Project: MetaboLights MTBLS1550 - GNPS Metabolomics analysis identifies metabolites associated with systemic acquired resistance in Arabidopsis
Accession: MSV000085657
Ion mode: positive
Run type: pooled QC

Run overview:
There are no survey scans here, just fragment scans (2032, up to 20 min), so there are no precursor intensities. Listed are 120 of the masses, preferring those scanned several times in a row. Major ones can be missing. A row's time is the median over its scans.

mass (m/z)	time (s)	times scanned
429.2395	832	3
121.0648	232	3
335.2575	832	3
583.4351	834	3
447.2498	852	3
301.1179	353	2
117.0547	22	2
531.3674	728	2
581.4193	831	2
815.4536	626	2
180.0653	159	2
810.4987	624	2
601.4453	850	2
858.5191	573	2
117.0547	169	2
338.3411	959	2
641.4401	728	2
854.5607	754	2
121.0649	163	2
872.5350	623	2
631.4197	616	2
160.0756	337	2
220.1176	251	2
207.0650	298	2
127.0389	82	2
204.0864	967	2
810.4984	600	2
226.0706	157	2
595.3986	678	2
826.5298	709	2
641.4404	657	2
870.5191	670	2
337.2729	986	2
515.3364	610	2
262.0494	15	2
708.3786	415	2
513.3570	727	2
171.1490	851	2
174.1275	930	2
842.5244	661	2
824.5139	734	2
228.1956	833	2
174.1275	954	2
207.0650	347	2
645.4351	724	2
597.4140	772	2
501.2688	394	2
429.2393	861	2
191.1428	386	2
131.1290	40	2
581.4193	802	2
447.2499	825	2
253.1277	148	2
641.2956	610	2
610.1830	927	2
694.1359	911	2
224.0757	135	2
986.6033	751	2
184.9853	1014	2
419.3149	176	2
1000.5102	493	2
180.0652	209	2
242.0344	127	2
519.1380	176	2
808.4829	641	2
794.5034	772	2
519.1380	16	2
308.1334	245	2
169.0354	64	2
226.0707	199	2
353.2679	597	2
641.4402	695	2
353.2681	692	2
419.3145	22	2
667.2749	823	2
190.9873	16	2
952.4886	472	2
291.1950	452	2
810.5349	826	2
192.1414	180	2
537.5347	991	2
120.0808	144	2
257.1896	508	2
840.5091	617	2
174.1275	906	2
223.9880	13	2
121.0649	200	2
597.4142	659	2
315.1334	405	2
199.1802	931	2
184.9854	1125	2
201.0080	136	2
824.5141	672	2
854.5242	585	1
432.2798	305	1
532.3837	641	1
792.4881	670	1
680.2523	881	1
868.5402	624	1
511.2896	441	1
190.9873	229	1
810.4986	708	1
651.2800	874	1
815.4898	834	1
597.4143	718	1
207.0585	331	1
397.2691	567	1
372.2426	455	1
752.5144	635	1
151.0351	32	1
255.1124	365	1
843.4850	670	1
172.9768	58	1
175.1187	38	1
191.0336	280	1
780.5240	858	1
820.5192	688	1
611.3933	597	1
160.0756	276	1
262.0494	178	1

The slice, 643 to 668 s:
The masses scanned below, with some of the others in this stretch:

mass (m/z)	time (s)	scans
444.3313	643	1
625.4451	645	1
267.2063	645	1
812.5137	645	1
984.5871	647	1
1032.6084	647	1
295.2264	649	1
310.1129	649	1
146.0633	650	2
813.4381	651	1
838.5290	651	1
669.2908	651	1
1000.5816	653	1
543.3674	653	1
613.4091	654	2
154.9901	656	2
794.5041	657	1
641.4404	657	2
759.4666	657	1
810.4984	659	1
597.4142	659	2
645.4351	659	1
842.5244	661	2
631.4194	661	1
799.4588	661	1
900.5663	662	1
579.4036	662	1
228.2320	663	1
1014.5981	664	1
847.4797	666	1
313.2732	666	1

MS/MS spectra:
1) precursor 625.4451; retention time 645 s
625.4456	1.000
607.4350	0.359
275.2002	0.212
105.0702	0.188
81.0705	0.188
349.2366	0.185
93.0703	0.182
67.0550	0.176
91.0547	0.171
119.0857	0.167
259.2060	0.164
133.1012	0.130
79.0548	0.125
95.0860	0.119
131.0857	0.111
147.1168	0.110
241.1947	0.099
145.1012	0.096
Best ion formula, uncertain: C39H61O6+.
Peak assignments: 625.4456: C39H61O6+ (precursor) | 607.4350: C39H59O5+ (loss of H2O) | 275.2002: C18H27O2+ | 259.2060: C18H27O+ | 241.1947: C18H25+ | 147.1168: C11H15+ | 145.1012: C11H13+ | 133.1012: C10H13+ | 131.0857: C10H11+ | 119.0857: C9H11+ | 105.0702: C8H9+ | 95.0860: C7H11+ | 93.0703: C7H9+ | 91.0547: C7H7+ | 81.0705: C6H9+ | 79.0548: C6H7+ | 67.0550: C5H7+

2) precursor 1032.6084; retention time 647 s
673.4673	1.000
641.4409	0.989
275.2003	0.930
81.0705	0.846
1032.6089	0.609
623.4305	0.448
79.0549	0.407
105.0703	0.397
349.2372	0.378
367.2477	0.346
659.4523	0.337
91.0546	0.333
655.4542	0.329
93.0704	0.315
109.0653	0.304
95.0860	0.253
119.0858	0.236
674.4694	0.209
Best ion formula, uncertain: C52H90NO19+.
Peak assignments: 1032.6089: C52H90NO19+ (precursor) | 673.4673: C40H65O8+ | 659.4523: C39H63O8+ | 641.4409: C39H61O7+ | 367.2477: C21H35O5+ | 349.2372: C21H33O4+ | 275.2003: C18H27O2+ | 119.0858: C9H11+ | 109.0653: C7H9O+ | 105.0703: C8H9+ | 95.0860: C7H11+ | 93.0704: C7H9+ | 91.0546: C7H7+ | 81.0705: C6H9+ | 79.0549: C6H7+

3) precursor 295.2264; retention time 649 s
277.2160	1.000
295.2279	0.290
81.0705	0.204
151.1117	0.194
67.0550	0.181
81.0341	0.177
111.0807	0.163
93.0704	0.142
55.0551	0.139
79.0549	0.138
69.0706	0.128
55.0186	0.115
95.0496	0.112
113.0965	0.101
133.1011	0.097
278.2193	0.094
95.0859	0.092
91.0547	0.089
Tentatively the lipid FA 18:3;O (C18H30O3, [M+H]+).
Peak assignments: 295.2279: C18H31O3+ (precursor) | 277.2160: C18H29O2+ (loss of H2O) | 151.1117: C10H15O+ | 133.1011: C10H13+ | 113.0965: C7H13O+ | 111.0807: C7H11O+ | 95.0859: C7H11+ | 95.0496: C6H7O+ | 93.0704: C7H9+ | 91.0547: C7H7+ | 81.0705: C6H9+ | 81.0341: C5H5O+ | 79.0549: C6H7+ | 69.0706: C5H9+ | 67.0550: C5H7+ | 55.0551: C4H7+ | 55.0186: C3H3O+

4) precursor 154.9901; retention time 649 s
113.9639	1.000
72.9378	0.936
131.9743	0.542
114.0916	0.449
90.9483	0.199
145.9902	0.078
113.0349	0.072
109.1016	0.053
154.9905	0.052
Reads as inorganic or metal-containing ion.

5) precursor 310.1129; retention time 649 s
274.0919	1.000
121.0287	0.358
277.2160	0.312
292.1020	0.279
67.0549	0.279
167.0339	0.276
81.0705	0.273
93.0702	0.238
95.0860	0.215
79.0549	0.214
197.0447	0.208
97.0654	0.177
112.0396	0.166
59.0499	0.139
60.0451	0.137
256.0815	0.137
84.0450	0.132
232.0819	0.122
[M+H]+ of C11H19NO9; a weak lead is N-acetylneuraminate, CC(=O)NC1C(O)CC(O)(C(=O)O)OC1C(O)C(O)CO or something close to it.
Possible structures for C11H19NO9 [M+H]+ (probability): N-acetylneuraminate, CC(=O)NC1C(O)CC(O)(C(=O)O)OC1C(O)C(O)CO, p=0.13 | Aceneuramic acid, CC(=O)NC(C(O)CC(=O)C(=O)O)C(O)C(O)C(O)CO, p=0.13 | CC(=O)NC(C(O)C(O)CO)C1OC(O)(C(=O)O)CC1O, p=0.08 | CC(=O)NC1C(O)CC2(OC1C(O)C(O)CO)OC2(O)O, p=0.06 | CC(=O)NC1C(O)CC(O)(OC=O)OC1C(O)C(O)CO, p=0.03 | not listed, p=0.57
Peak assignments: 274.0919: C11H16NO7+ (loss of 2 H2O) | 256.0815: C11H14NO6+ (loss of 3 H2O) | 232.0819: C9H14NO6+ (loss of C2H6O3) | 197.0447: C9H9O5+ | 167.0339: C8H7O4+ | 121.0287: C7H5O2+ | 112.0396: C5H6NO2+ | 97.0654: C6H9O+ | 95.0860: C7H11+ | 93.0702: C7H9+ | 84.0450: C4H6NO+ | 81.0705: C6H9+ | 79.0549: C6H7+ | 67.0549: C5H7+ | 60.0451: C2H6NO+ | 59.0499: C3H7O+

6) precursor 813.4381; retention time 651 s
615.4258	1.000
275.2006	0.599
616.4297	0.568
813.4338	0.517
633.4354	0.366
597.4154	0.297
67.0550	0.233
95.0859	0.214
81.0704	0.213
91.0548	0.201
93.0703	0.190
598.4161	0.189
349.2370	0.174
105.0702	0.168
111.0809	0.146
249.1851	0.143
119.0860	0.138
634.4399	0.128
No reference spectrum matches. No confident formula. Small ions: 119.0860 C9H11+, 111.0809 C7H11O+, 105.0702 C8H9+, 95.0859 C7H11+, 93.0703 C7H9+, 91.0548 C7H7+, 81.0704 C6H9+. Commonly read as 91.0548 (benzyl or tropylium), though other structures fit.

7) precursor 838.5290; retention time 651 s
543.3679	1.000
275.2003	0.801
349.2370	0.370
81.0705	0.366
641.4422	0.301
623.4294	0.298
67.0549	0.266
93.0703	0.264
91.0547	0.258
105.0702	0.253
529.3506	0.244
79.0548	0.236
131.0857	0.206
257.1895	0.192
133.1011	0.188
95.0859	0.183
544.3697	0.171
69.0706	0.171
Best ion formula, uncertain: C45H76NO13+.
Peak assignments: 641.4422: C39H61O7+ | 543.3679: C33H51O6+ | 349.2370: C21H33O4+ | 275.2003: C18H27O2+ | 133.1011: C10H13+ | 131.0857: C10H11+ | 105.0702: C8H9+ | 95.0859: C7H11+ | 93.0703: C7H9+ | 91.0547: C7H7+ | 81.0705: C6H9+ | 79.0548: C6H7+ | 69.0706: C5H9+ | 67.0549: C5H7+

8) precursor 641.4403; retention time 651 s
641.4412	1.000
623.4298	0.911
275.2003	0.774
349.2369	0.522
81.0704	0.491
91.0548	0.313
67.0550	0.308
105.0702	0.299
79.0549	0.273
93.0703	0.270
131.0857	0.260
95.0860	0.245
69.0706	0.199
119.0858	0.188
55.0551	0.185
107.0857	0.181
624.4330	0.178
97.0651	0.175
Best ion formula, uncertain: C39H61O7+.
Peak assignments: 641.4412: C39H61O7+ (precursor) | 623.4298: C39H59O6+ (loss of H2O) | 349.2369: C21H33O4+ | 275.2003: C18H27O2+ | 131.0857: C10H11+ | 119.0858: C9H11+ | 107.0857: C8H11+ | 105.0702: C8H9+ | 97.0651: C6H9O+ | 95.0860: C7H11+ | 93.0703: C7H9+ | 91.0548: C7H7+ | 81.0704: C6H9+ | 79.0549: C6H7+ | 69.0706: C5H9+ | 67.0550: C5H7+ | 55.0551: C4H7+

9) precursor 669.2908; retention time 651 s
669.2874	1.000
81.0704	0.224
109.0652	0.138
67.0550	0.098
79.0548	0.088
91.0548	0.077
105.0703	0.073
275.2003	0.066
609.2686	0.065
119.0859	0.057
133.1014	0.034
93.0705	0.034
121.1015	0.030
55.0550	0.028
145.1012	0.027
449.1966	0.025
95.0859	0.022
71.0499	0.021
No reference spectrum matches. No confident formula. Small ions: 145.1012 C11H13+, 133.1014 C10H13+, 121.1015 C9H13+, 119.0859 C9H11+, 109.0652 C7H9O+, 105.0703 C8H9+, 95.0859 C7H11+, 93.0705 C7H9+, 91.0548 C7H7+, 81.0704 C6H9+, 79.0548 C6H7+. Commonly read as 91.0548 (benzyl or tropylium), though other structures fit.

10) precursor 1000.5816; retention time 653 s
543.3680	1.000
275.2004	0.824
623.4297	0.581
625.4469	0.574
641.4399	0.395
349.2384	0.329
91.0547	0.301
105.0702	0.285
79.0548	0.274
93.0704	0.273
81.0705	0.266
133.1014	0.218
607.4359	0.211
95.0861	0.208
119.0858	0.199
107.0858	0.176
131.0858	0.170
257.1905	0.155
Best ion formula, uncertain: C51H86NO18+.
Peak assignments: 625.4469: C39H61O6+ | 623.4297: C39H59O6+ | 607.4359: C39H59O5+ | 349.2384: C21H33O4+ | 275.2004: C18H27O2+ | 257.1905: C18H25O+ | 133.1014: C10H13+ | 131.0858: C10H11+ | 119.0858: C9H11+ | 107.0858: C8H11+ | 105.0702: C8H9+ | 95.0861: C7H11+ | 93.0704: C7H9+ | 91.0547: C7H7+ | 81.0705: C6H9+ | 79.0548: C6H7+

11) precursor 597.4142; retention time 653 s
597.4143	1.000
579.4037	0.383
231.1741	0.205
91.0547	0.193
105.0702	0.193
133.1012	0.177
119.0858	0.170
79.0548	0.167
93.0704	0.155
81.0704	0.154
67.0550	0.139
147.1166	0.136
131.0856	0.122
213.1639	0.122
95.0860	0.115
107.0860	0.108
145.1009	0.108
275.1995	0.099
Level 4: C37H57O6+.
Peak assignments: 597.4143: C37H57O6+ (precursor) | 579.4037: C37H55O5+ (loss of H2O) | 231.1741: C16H23O+ | 213.1639: C16H21+ | 147.1166: C11H15+ | 145.1009: C11H13+ | 133.1012: C10H13+ | 131.0856: C10H11+ | 119.0858: C9H11+ | 107.0860: C8H11+ | 105.0702: C8H9+ | 95.0860: C7H11+ | 93.0704: C7H9+ | 91.0547: C7H7+ | 81.0704: C6H9+ | 79.0548: C6H7+ | 67.0550: C5H7+

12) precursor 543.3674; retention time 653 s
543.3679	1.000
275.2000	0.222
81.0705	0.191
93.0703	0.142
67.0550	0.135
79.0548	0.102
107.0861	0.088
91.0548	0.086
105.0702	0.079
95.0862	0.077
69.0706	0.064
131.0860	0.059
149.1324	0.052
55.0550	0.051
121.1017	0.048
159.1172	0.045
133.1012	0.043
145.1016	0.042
Composition C33H51O6+; not identified further.
Peak assignments: 543.3679: C33H51O6+ (precursor) | 159.1172: C12H15+ | 149.1324: C11H17+ | 145.1016: C11H13+ | 133.1012: C10H13+ | 131.0860: C10H11+ | 121.1017: C9H13+ | 107.0861: C8H11+ | 105.0702: C8H9+ | 95.0862: C7H11+ | 93.0703: C7H9+ | 91.0548: C7H7+ | 81.0705: C6H9+ | 79.0548: C6H7+ | 69.0706: C5H9+ | 67.0550: C5H7+ | 55.0550: C4H7+

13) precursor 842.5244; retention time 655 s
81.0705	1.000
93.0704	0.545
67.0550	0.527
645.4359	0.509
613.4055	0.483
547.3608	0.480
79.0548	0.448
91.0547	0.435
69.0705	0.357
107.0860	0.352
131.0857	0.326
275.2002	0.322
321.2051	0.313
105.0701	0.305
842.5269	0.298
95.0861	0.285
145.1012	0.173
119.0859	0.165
Best ion formula, uncertain: C44H76NO14+. Another ion of the same compound would help confirm this.
Peak assignments: 842.5269: C44H76NO14+ (precursor) | 645.4359: C38H61O8+ | 275.2002: C18H27O2+ | 145.1012: C11H13+ | 131.0857: C10H11+ | 119.0859: C9H11+ | 107.0860: C8H11+ | 105.0701: C8H9+ | 95.0861: C7H11+ | 93.0704: C7H9+ | 91.0547: C7H7+ | 81.0705: C6H9+ | 79.0548: C6H7+ | 69.0705: C5H9+ | 67.0550: C5H7+

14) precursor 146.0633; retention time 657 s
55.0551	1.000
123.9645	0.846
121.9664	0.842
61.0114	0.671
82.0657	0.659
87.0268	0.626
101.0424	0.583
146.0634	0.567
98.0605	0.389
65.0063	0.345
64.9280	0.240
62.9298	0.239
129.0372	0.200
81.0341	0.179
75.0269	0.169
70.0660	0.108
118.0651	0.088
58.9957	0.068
Tentatively 5-methylsulfinylpentyl nitrile, C[S+]([O-])CCCCC#N (C6H11NOS, [M+H]+).
Possible structures for C6H11NOS [M+H]+ (probability): 5-methylsulfinylpentyl nitrile, C[S+]([O-])CCCCC#N, p=0.54 | not listed, p=0.46
Peak assignments: 146.0634: C6H12NOS+ (precursor) | 129.0372: C6H9OS+ (loss of NH3) | 101.0424: C5H9S+ (loss of CH3NO) | 98.0605: C5H8NO+ (loss of CH4S) | 87.0268: C4H7S+ (loss of C2H5NO) | 82.0657: C5H8N+ (loss of CH4OS) | 81.0341: C5H5O+ | 75.0269: C3H7S+ (loss of C3H5NO) | 70.0660: C4H8N+ (loss of C2H4OS) | 65.0063: CH5OS+ (loss of C5H7N) | 61.0114: C2H5S+ (loss of C4H7NO) | 58.9957: C2H3S+ (loss of C4H9NO) | 55.0551: C4H7+ (loss of C2H5NOS)

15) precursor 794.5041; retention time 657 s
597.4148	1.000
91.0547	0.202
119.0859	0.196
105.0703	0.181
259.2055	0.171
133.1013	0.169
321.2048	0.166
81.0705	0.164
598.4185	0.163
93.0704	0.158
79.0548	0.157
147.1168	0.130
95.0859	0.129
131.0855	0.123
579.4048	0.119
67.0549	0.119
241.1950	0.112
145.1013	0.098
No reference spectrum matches. No confident formula. Small ions: 147.1168 C11H15+, 145.1013 C11H13+, 133.1013 C10H13+, 131.0855 C10H11+, 119.0859 C9H11+, 105.0703 C8H9+, 95.0859 C7H11+, 93.0704 C7H9+, 91.0547 C7H7+, 81.0705 C6H9+, 79.0548 C6H7+, 67.0549 C5H7+. Commonly read as 91.0547 (benzyl or tropylium), though other structures fit.

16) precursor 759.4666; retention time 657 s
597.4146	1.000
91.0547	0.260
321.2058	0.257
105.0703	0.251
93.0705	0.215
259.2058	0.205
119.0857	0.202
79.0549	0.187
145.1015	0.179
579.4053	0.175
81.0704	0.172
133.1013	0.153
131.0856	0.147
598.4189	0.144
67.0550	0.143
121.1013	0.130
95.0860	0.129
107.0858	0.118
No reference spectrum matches. Candidate ion formulas, none certain: C43H67O11+ 0.86. If right, neutral C43H66O11, [M+H]+. If C43H67O11+: fragments: 597.4146 C37H57O6+, 579.4053 C37H55O5+, 321.2058 C19H29O4+, 259.2058 C18H27O+, 145.1015 C11H13+, 133.1013 C10H13+, 131.0856 C10H11+, 121.1013 C9H13+, 119.0857 C9H11+, 107.0858 C8H11+, 105.0703 C8H9+, 95.0860 C7H11+, 93.0705 C7H9+, 91.0547 C7H7+, 81.0704 C6H9+, 79.0549 C6H7+, 67.0550 C5H7+. Precursor loses C6H10O5 to 597.4146, C6H12O6 to 579.4053.

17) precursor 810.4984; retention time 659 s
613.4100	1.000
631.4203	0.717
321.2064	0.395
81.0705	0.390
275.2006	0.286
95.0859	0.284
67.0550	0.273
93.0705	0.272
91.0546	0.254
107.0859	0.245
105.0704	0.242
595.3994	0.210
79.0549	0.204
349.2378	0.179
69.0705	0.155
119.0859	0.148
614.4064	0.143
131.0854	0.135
C43H72NO13+; most likely C43H68O13 as [M+NH4]+. No structure assigned.
Peak assignments: 631.4203: C37H59O8+ | 614.4064: C36H56NO7+ | 613.4100: C37H57O7+ | 349.2378: C21H33O4+ | 321.2064: C19H29O4+ | 275.2006: C18H27O2+ | 131.0854: C10H11+ | 119.0859: C9H11+ | 107.0859: C8H11+ | 105.0704: C8H9+ | 95.0859: C7H11+ | 93.0705: C7H9+ | 91.0546: C7H7+ | 81.0705: C6H9+ | 79.0549: C6H7+ | 69.0705: C5H9+ | 67.0550: C5H7+

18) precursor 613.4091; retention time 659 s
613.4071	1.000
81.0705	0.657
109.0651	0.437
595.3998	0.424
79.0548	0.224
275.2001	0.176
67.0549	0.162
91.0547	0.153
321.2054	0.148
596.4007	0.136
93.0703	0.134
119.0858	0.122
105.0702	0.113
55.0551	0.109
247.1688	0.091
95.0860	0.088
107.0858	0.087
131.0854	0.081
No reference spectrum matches. No confident formula. Precursor loses H2O to 595.3998. Small ions: 131.0854 C10H11+, 119.0858 C9H11+, 109.0651 C7H9O+, 107.0858 C8H11+, 105.0702 C8H9+, 95.0860 C7H11+, 93.0703 C7H9+, 91.0547 C7H7+, 81.0705 C6H9+, 79.0548 C6H7+, 67.0549 C5H7+. Commonly read as 91.0547 (benzyl or tropylium), though other structures fit.

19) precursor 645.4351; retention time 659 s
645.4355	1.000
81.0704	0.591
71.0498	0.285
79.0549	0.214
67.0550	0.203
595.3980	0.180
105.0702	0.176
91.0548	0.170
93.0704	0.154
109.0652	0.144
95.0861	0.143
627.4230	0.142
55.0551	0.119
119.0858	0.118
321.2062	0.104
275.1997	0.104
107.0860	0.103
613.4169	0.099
Composition C38H61O8+; not identified further.
Peak assignments: 645.4355: C38H61O8+ (precursor) | 321.2062: C19H29O4+ | 119.0858: C9H11+ | 109.0652: C7H9O+ | 107.0860: C8H11+ | 105.0702: C8H9+ | 95.0861: C7H11+ | 93.0704: C7H9+ | 91.0548: C7H7+ | 81.0704: C6H9+ | 79.0549: C6H7+ | 71.0498: C4H7O+ | 67.0550: C5H7+ | 55.0551: C4H7+

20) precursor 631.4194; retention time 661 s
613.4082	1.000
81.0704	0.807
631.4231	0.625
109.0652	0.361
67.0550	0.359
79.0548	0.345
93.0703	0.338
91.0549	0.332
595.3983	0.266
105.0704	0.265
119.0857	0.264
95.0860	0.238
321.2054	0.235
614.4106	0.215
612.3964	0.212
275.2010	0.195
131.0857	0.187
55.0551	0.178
Best ion formula, uncertain: C37H59O8+.
Peak assignments: 631.4231: C37H59O8+ (precursor) | 275.2010: C18H27O2+ | 131.0857: C10H11+ | 119.0857: C9H11+ | 109.0652: C7H9O+ | 105.0704: C8H9+ | 95.0860: C7H11+ | 93.0703: C7H9+ | 91.0549: C7H7+ | 81.0704: C6H9+ | 79.0548: C6H7+ | 67.0550: C5H7+ | 55.0551: C4H7+

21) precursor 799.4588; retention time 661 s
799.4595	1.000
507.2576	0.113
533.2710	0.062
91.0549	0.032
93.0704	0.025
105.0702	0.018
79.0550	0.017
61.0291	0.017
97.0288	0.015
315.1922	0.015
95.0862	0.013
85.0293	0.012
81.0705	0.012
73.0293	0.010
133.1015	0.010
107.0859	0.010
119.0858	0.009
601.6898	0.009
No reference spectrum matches. No confident formula. Small ions: 133.1015 C10H13+, 119.0858 C9H11+, 107.0859 C8H11+, 105.0702 C8H9+, 97.0288 C5H5O2+, 95.0862 C7H11+, 93.0704 C7H9+, 91.0549 C7H7+, 81.0705 C6H9+, 61.0291 C2H5O2+. Commonly read as 91.0549 (benzyl or tropylium), though other structures fit.

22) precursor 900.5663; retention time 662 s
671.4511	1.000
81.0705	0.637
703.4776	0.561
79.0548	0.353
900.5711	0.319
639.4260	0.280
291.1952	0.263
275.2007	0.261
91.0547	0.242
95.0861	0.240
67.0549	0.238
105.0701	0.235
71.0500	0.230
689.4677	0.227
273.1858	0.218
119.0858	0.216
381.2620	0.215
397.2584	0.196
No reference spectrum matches. No confident formula. Small ions: 119.0858 C9H11+, 105.0701 C8H9+, 95.0861 C7H11+, 91.0547 C7H7+, 81.0705 C6H9+, 79.0548 C6H7+, 67.0549 C5H7+. Commonly read as 91.0547 (benzyl or tropylium), though other structures fit.

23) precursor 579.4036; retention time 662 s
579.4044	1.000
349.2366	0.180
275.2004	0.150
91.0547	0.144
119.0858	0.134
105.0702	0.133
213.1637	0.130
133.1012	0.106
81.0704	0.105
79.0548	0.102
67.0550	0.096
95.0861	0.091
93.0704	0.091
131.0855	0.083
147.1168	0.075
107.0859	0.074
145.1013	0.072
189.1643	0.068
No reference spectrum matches. No confident formula. Small ions: 147.1168 C11H15+, 145.1013 C11H13+, 133.1012 C10H13+, 131.0855 C10H11+, 119.0858 C9H11+, 107.0859 C8H11+, 105.0702 C8H9+, 95.0861 C7H11+, 93.0704 C7H9+, 91.0547 C7H7+, 81.0704 C6H9+, 79.0548 C6H7+. Commonly read as 91.0547 (benzyl or tropylium), though other structures fit.

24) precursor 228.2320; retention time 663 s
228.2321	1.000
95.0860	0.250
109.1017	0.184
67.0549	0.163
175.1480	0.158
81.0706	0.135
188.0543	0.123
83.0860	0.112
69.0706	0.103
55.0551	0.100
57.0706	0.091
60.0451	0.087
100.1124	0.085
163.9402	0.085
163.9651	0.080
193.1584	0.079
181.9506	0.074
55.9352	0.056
C14H30NO+; most likely C14H29NO as [M+H]+. No structure assigned.
Possible structures for C14H29NO [M+H]+ (probability): Tetradecanamide, CCCCCCCCCCCCCC(N)=O, p=0.14 | N-dodecylacetamide, CCCCCCCCCCCCNC(C)=O, p=0.07 | not listed, p=0.79
Peak assignments: 228.2321: C14H30NO+ (precursor) | 109.1017: C8H13+ | 100.1124: C6H14N+ | 95.0860: C7H11+ | 83.0860: C6H11+ | 81.0706: C6H9+ | 69.0706: C5H9+ | 67.0549: C5H7+ | 60.0451: C2H6NO+ | 57.0706: C4H9+ | 55.0551: C4H7+

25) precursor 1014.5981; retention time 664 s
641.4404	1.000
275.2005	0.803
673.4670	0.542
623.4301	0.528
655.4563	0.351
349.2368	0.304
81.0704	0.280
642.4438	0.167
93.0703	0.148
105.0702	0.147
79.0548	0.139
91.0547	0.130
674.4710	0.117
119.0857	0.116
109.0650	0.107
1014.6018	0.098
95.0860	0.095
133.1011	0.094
Best ion formula, uncertain: C52H88NO18+.
Peak assignments: 1014.6018: C52H88NO18+ (precursor) | 673.4670: C40H65O8+ | 655.4563: C40H63O7+ | 641.4404: C39H61O7+ | 623.4301: C39H59O6+ | 349.2368: C21H33O4+ | 275.2005: C18H27O2+ | 133.1011: C10H13+ | 119.0857: C9H11+ | 109.0650: C7H9O+ | 105.0702: C8H9+ | 95.0860: C7H11+ | 93.0703: C7H9+ | 91.0547: C7H7+ | 81.0704: C6H9+ | 79.0548: C6H7+

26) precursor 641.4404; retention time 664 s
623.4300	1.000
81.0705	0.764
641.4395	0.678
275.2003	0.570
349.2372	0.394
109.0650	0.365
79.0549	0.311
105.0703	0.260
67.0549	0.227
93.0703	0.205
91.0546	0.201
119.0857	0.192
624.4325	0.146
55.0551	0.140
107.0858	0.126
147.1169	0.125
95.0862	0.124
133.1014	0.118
Best ion formula, uncertain: C39H61O7+.
Peak assignments: 641.4395: C39H61O7+ (precursor) | 623.4300: C39H59O6+ (loss of H2O) | 349.2372: C21H33O4+ | 275.2003: C18H27O2+ | 147.1169: C11H15+ | 133.1014: C10H13+ | 119.0857: C9H11+ | 109.0650: C7H9O+ | 107.0858: C8H11+ | 105.0703: C8H9+ | 95.0862: C7H11+ | 93.0703: C7H9+ | 91.0546: C7H7+ | 81.0705: C6H9+ | 79.0549: C6H7+ | 67.0549: C5H7+ | 55.0551: C4H7+

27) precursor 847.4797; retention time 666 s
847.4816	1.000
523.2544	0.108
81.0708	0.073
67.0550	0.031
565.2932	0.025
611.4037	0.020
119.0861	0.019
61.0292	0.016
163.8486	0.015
Best ion formula, uncertain: C44H72NaO14+.
Possible structures for C44H72O14 [M+Na]+ (probability): CCC(=O)OC(CC=C(C)C(=O)OC)C(C)C(OC(C)=O)C(CC(C)C(OC(=O)CC(C)C)C1CC(C)CC2(CC(C)CC(C(O)C(C)=O)O2)O1)OC(=O)CC(C)C, p=0.43 | CCC(=O)OC(CC=C(C)C(=O)OC)C(C)C(OC(C)=O)C(CC(C)C(OC(=O)C(C)CC)C1CC(C)CC2(CC(C)CC(C(O)C(C)=O)O2)O1)OC(=O)C(C)CC, p=0.07 | CCC(=O)OC(CC=C(C)C(=O)OC)C(C)C(OC(=O)CC(C)C)C(CC(C)C(OC(=O)CC(C)C)C1CC(C)CC2(CC(C)CC(C(O)C(C)=O)O2)O1)OC(C)=O, p=0.03 | not listed, p=0.47
Peak assignments: 847.4816: C44H72NaO14+ (precursor) | 523.2544: C27H39O10+ | 119.0861: C9H11+ | 81.0708: C6H9+ | 67.0550: C5H7+ | 61.0292: C2H5O2+

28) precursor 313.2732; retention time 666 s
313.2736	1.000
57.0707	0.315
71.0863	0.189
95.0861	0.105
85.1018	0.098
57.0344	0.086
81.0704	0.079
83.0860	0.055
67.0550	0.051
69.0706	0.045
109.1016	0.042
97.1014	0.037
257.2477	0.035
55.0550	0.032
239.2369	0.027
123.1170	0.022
[M+H-H2O]+ of MG 16:0, C19H38O4.
Peak assignments: 313.2736: C19H37O3+ (precursor) | 257.2477: C16H33O2+ (loss of C3H4O) | 239.2369: C16H31O+ (loss of C3H6O2) | 123.1170: C9H15+ | 109.1016: C8H13+ | 97.1014: C7H13+ | 95.0861: C7H11+ | 85.1018: C6H13+ | 83.0860: C6H11+ | 81.0704: C6H9+ | 71.0863: C5H11+ | 69.0706: C5H9+ | 67.0550: C5H7+ | 57.0707: C4H9+ | 57.0344: C3H5O+ | 55.0550: C4H7+

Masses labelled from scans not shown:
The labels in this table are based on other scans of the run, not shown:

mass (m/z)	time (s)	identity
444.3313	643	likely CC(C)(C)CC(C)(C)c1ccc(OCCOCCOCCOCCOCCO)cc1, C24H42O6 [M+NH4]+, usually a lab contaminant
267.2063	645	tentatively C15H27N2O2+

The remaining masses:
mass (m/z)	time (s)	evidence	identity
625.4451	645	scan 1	tentatively C39H61O6+
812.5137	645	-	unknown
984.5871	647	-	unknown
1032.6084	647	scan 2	tentatively C52H90NO19+
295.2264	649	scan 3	tentatively FA 18:3;O, C18H30O3 [M+H]+
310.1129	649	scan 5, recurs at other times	tentatively N-acetylneuraminate or an isomer, C11H19NO9 [M+H]+ (perhaps background, or a peak's tail)
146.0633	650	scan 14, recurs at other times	tentatively 5-methylsulfinylpentyl nitrile, C6H11NOS [M+H]+ (perhaps background, or a peak's tail)
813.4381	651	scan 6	unknown
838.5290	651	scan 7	tentatively C45H76NO13+
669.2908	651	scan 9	unknown
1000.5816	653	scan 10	tentatively C51H86NO18+
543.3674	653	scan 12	C33H51O6+
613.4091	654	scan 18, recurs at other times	unknown (perhaps background, or a peak's tail)
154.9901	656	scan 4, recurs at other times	probably an inorganic or metal-containing ion (perhaps background, or a peak's tail)
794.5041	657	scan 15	unknown
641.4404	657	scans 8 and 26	tentatively C39H61O7+
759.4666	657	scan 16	unknown
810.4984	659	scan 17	probably C43H68O13 [M+NH4]+
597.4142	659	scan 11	C37H57O6+
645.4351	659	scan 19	C38H61O8+
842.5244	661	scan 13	tentatively C44H76NO14+
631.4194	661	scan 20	tentatively C37H59O8+
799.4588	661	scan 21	unknown
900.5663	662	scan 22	unknown
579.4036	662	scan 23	unknown
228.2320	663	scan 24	probably C14H29NO [M+H]+
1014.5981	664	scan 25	tentatively C52H88NO18+
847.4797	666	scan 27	tentatively C44H72NaO14+
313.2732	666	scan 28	MG 16:0, C19H38O4 [M+H-H2O]+